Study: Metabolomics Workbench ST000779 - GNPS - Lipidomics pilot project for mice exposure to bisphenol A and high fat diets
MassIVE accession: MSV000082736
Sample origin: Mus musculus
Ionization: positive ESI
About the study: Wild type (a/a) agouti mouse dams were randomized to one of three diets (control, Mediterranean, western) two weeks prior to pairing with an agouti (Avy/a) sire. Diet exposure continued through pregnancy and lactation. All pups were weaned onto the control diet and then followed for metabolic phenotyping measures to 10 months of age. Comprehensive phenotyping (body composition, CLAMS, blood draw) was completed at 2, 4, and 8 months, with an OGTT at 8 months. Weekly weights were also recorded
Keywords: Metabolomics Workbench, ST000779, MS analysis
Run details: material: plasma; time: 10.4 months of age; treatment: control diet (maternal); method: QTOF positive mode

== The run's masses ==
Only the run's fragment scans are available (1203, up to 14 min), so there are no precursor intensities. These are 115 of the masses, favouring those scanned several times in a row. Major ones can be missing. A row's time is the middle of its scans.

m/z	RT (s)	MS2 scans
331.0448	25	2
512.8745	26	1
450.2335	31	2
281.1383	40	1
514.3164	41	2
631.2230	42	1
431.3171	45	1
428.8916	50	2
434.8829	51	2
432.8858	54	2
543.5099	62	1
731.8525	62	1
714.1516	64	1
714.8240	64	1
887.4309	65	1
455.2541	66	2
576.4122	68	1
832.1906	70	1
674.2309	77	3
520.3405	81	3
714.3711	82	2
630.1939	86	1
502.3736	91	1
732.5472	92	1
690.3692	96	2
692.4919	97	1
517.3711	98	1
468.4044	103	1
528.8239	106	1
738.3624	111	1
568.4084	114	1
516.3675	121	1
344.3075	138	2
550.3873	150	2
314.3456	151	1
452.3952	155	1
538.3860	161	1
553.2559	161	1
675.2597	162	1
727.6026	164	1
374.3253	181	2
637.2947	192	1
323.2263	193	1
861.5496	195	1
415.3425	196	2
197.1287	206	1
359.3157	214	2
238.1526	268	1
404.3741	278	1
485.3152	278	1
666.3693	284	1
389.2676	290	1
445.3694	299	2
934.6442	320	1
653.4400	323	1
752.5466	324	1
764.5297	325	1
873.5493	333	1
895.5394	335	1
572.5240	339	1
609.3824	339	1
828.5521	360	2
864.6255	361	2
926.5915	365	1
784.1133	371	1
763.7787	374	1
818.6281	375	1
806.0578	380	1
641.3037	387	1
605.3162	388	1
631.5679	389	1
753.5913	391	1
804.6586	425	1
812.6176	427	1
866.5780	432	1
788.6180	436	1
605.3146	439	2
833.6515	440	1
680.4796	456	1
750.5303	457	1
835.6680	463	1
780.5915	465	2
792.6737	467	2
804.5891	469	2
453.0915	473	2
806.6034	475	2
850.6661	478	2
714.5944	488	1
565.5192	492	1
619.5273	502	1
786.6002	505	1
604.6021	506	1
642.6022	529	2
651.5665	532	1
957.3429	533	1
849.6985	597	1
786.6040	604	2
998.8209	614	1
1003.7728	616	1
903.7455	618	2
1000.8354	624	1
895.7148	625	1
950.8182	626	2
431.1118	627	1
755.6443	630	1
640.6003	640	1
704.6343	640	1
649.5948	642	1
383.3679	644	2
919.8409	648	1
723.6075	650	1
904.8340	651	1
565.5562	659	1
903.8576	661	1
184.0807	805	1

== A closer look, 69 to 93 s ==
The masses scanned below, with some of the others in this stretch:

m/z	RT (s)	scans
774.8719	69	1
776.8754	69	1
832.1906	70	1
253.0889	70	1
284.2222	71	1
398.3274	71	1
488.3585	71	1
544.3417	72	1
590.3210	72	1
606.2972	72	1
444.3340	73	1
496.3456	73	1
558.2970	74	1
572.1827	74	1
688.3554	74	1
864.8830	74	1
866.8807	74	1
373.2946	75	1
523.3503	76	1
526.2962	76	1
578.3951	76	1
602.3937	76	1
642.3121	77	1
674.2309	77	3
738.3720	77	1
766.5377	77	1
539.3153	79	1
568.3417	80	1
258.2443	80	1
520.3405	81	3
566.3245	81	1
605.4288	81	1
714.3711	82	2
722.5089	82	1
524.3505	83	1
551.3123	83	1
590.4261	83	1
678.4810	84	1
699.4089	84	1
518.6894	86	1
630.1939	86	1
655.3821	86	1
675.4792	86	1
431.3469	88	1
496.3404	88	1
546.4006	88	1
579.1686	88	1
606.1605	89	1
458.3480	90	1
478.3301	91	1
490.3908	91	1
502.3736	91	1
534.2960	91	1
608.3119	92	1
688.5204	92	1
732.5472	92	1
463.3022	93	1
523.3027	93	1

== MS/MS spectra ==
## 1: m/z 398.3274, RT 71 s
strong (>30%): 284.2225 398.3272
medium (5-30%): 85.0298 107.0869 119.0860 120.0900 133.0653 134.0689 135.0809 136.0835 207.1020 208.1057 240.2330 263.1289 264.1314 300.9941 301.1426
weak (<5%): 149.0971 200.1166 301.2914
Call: Ion formula probably C23H44NO4+.
Assigned peaks: 119.0860 = C9H11+; 133.0653 = C9H9O+; 135.0809 = C9H11O+; 149.0971 = C10H13O+; 207.1020 = C12H15O3+; 240.2330 = C15H30NO+; 284.2225 = C16H30NO3+; 301.2914 = C22H37+; 398.3272 = C23H44NO4+ (precursor)

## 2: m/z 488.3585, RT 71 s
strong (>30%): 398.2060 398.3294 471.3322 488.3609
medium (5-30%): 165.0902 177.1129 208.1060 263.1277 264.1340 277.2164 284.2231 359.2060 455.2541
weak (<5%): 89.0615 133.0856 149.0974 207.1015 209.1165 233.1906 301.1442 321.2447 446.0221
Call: Ion formula probably C26H50NO7+. This spectrum alone may not be enough to confirm it.
Assigned peaks: 149.0974 = C10H13O+; 207.1015 = C12H15O3+; 233.1906 = C16H25O+; 263.1277 = C15H19O4+; 284.2231 = C16H30NO3+; 359.2060 = C18H31O7+; 398.3294 = C23H44NO4+ (C3H6O3 lost); 471.3322 = C26H47O7+ (NH3 lost); 488.3609 = C26H50NO7+ (precursor)

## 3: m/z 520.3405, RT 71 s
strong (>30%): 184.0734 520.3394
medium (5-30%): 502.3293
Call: The ion is C26H51NO7P+.
Assigned peaks: 184.0734 = C5H15NO4P+; 502.3293 = C26H49NO6P+ (H2O lost); 520.3394 = C26H51NO7P+ (precursor)

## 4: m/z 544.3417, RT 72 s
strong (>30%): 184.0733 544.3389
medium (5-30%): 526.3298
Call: Tentatively the lipid LPC 20:4 (C28H50NO7P, [M+H]+).
Assigned peaks: 184.0733 = C5H15NO4P+; 526.3298 = C28H49NO6P+ (H2O lost); 544.3389 = C28H51NO7P+ (precursor)

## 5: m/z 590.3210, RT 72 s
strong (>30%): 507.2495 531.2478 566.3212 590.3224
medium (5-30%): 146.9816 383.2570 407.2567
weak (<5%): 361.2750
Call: Ion formula probably C30H50NNaO7P+.

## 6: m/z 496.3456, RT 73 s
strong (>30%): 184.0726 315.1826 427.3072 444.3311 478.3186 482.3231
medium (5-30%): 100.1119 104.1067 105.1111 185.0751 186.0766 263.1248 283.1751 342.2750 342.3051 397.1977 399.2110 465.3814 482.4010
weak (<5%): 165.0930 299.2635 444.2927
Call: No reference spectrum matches. No formula scored well. Small ions: 104.1067 C5H14NO+, 100.1119 C6H14N+.

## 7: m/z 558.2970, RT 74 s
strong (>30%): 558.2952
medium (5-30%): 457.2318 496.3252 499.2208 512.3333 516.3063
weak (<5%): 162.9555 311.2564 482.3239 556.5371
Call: The ion is C26H50KNO7P+. Another ion of the same compound would help confirm this.

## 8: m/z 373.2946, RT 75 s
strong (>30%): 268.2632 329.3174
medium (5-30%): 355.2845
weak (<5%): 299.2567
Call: The ion is C21H41O5+. A better scan would help confirm this.

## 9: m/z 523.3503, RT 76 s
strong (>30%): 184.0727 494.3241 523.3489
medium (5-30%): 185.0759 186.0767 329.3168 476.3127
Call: Tentatively the lipid LPC 17:2 (C25H48NO7P, [M+NH4]+). A better scan would help confirm this.
Assigned peaks: 329.3168 = C19H41N2O2+; 476.3127 = C24H47NO6P+ (CH5NO lost); 494.3241 = C24H49NO7P+ (CH3N lost); 523.3489 = C25H52N2O7P+ (precursor)

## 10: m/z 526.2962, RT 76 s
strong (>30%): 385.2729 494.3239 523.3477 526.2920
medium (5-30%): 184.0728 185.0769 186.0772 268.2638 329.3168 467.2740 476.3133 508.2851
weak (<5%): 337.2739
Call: Ion formula probably C27H45NO7P+.

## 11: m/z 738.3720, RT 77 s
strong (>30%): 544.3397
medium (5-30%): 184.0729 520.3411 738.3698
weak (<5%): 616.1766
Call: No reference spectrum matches. Tentative formulas, best first: C37H56NO14+, score 0.14.

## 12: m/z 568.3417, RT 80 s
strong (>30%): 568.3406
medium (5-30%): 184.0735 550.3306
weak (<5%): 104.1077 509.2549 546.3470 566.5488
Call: LPC 22:6, C30H50NO7P, [M+H]+; lysophosphatidylcholine by its class-specific fragments.
Assigned peaks: 104.1077 = C5H14NO+; 184.0735 = C5H15NO4P+; 550.3306 = C30H49NO6P+ (H2O lost); 568.3406 = C30H51NO7P+ (precursor)

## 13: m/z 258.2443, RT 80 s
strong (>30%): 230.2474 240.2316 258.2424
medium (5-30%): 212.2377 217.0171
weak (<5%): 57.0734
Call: C15H32NO2+; most likely C15H31NO2 as [M+H]+. No structure assigned.
Assigned peaks: 212.2377 = C14H30N+ (CH2O2 lost); 230.2474 = C14H32NO+ (CO lost); 240.2316 = C15H30NO+ (H2O lost); 258.2424 = C15H32NO2+ (precursor)

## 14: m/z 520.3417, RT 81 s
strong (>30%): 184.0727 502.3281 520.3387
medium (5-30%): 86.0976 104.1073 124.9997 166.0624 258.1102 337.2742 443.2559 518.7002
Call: [M+H]+ of LPC 18:2, C26H50NO7P (rule-based lipid annotation).
Assigned peaks: 86.0976 = C5H12N+; 104.1073 = C5H14NO+; 124.9997 = C2H6O4P+; 166.0624 = C5H13NO3P+; 258.1102 = C8H21NO6P+; 337.2742 = C21H37O3+; 443.2559 = C23H40O6P+; 502.3281 = C26H49NO6P+ (H2O lost); 520.3387 = C26H51NO7P+ (precursor)

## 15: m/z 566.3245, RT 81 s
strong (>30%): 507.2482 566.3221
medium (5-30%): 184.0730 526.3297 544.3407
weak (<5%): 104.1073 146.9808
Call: C28H50NNaO7P+; most likely C28H50NO7P as [M+Na]+. No structure assigned.
Assigned peaks: 104.1073 = C5H14NO+; 507.2482 = C25H41NaO7P+ (C3H9N lost); 566.3221 = C28H50NNaO7P+ (precursor)

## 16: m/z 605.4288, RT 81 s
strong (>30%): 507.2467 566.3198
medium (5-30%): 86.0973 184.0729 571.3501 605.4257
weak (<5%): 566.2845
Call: Ion formula probably C31H62N2O7P+. A better scan would help confirm this. Much of the strong signal is not assigned to this ion.

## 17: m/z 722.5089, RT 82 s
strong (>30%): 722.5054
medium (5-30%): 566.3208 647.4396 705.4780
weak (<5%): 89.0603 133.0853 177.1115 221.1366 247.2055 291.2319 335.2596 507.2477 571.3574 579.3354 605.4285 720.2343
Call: Ion formula probably C37H72NO12+. A better scan would help confirm this.
Assigned peaks: 89.0603 = C4H9O2+; 133.0853 = C6H13O3+; 247.2055 = C17H27O+; 291.2319 = C19H31O2+; 335.2596 = C21H35O3+; 566.3208 = C26H48NO12+; 605.4285 = C32H61O10+; 647.4396 = C34H63O11+ (C3H9NO lost); 705.4780 = C37H69O12+ (NH3 lost); 722.5054 = C37H72NO12+ (precursor)

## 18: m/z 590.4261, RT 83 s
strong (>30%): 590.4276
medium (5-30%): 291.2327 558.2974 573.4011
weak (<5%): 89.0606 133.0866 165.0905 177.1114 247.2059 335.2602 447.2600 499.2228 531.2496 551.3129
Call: Tentatively CCCCCCCCCc1ccc(OCCOCCOCCOCCOCCOCCOCCOCCO)cc1 or a related isomer (C31H56O9, [M+NH4]+). Class: Phenol ethers.
Assigned peaks: 165.0905 = C10H13O2+; 247.2059 = C17H27O+; 291.2327 = C19H31O2+; 447.2600 = C22H39O9+; 573.4011 = C31H57O9+ (NH3 lost); 590.4276 = C31H60NO9+ (precursor)
Possible structures for C31H56O9 [M+NH4]+ (probability): CCCCCCCCCc1ccc(OCCOCCOCCOCCOCCOCCOCCOCCO)cc1 0.43; CCCCCCC(C)(C)c1ccc(OCCOCCOCCOCCOCCOCCOCCOCCO)cc1 0.11; CCCCC(CCCC)c1ccc(OCCOCCOCCOCCOCCOCCOCCOCCO)cc1 0.04; CCC(C)CCC(CC)c1ccc(OCCOCCOCCOCCOCCOCCOCCOCCO)cc1 0.04; something else 0.38

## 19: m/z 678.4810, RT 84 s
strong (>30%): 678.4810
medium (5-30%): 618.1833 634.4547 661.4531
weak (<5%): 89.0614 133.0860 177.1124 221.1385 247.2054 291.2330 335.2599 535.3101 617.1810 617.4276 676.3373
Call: Ion formula probably C35H68NO11+. A better scan would help confirm this.
Assigned peaks: 133.0860 = C6H13O3+; 177.1124 = C8H17O4+; 221.1385 = C10H21O5+; 247.2054 = C17H27O+; 291.2330 = C19H31O2+; 335.2599 = C21H35O3+; 535.3101 = C26H47O11+; 617.4276 = C33H61O10+ (C2H7NO lost); 634.4547 = C33H64NO10+ (C2H4O lost); 661.4531 = C35H65O11+ (NH3 lost); 678.4810 = C35H68NO11+ (precursor)

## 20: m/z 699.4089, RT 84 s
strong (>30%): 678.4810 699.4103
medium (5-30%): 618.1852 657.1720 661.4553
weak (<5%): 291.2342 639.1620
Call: Ion formula probably C35H64KO11+. Another ion of the same compound would help confirm this. Much of the strong signal is not assigned to this ion.

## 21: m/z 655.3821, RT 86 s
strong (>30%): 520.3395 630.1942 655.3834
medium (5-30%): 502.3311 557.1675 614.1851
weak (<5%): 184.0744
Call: Ion formula probably C33H60KO10+. Another ion of the same compound would help confirm this.
Assigned peaks: 520.3395 = C30H48O7+•; 655.3834 = C33H60KO10+ (precursor)

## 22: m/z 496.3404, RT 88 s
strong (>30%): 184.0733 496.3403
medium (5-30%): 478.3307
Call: The ion is C24H51NO7P+. Class: Glycerophospholipids.
Assigned peaks: 184.0733 = C5H15NO4P+; 478.3307 = C24H49NO6P+ (H2O lost); 496.3403 = C24H51NO7P+ (precursor)

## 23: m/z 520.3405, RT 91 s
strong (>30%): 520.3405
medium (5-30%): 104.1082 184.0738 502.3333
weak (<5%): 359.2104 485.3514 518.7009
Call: Fragments are those of a lysophosphatidylcholine. Mass fits LPC 18:2, C26H50NO7P, as [M+H]+.
Assigned peaks: 104.1082 = C5H14NO+; 184.0738 = C5H15NO4P+; 502.3333 = C26H49NO6P+ (H2O lost); 520.3405 = C26H51NO7P+ (precursor)

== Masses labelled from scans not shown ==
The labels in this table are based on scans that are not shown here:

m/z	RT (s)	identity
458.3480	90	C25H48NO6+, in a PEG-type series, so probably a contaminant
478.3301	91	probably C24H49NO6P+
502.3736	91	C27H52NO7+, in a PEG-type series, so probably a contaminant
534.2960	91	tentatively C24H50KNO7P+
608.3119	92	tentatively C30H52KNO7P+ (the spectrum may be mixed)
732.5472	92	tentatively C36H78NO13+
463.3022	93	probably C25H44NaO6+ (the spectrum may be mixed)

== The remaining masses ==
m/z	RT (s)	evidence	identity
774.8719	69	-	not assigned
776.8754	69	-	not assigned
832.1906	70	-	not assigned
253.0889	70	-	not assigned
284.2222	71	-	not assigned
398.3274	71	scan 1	tentatively C23H44NO4+
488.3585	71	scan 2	tentatively C26H50NO7+, in a PEG-type series, so probably a contaminant
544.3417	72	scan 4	tentatively LPC 20:4, C28H50NO7P [M+H]+
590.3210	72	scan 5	tentatively C30H50NNaO7P+
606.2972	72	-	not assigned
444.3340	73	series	likely an ethoxylated polymer, in a series with steps of C2H4O
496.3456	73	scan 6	not assigned
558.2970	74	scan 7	probably C26H50KNO7P+
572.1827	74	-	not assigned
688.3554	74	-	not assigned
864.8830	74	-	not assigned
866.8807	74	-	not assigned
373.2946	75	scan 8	probably C21H41O5+
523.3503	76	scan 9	tentatively LPC 17:2, C25H48NO7P [M+NH4]+
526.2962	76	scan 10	tentatively C27H45NO7P+
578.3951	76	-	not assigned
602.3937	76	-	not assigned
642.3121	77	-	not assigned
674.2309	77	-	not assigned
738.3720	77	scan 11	not assigned
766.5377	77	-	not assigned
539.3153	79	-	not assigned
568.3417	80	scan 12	LPC 22:6, C30H50NO7P [M+H]+
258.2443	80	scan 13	probably C15H31NO2 [M+H]+
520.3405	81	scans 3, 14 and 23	LPC 18:2, C26H50NO7P [M+H]+
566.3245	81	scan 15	probably C28H50NO7P [M+Na]+
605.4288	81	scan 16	tentatively C31H62N2O7P+ (the spectrum may be mixed)
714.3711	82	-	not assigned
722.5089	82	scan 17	tentatively C37H72NO12+
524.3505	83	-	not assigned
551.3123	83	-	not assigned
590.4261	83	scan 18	tentatively CCCCCCCCCc1ccc(OCCOCCOCCOCCOCCOCCOCCOCCO)cc1 or an isomer, C31H56O9 [M+NH4]+, usually a lab contaminant
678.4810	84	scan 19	tentatively C35H68NO11+
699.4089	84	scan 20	tentatively C35H64KO11+ (the spectrum may be mixed)
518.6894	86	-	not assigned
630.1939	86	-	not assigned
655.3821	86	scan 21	tentatively C33H60KO10+
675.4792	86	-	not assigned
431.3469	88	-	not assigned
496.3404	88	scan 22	C24H51NO7P+
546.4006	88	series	likely an ethoxylated polymer, in a series with steps of C2H4O
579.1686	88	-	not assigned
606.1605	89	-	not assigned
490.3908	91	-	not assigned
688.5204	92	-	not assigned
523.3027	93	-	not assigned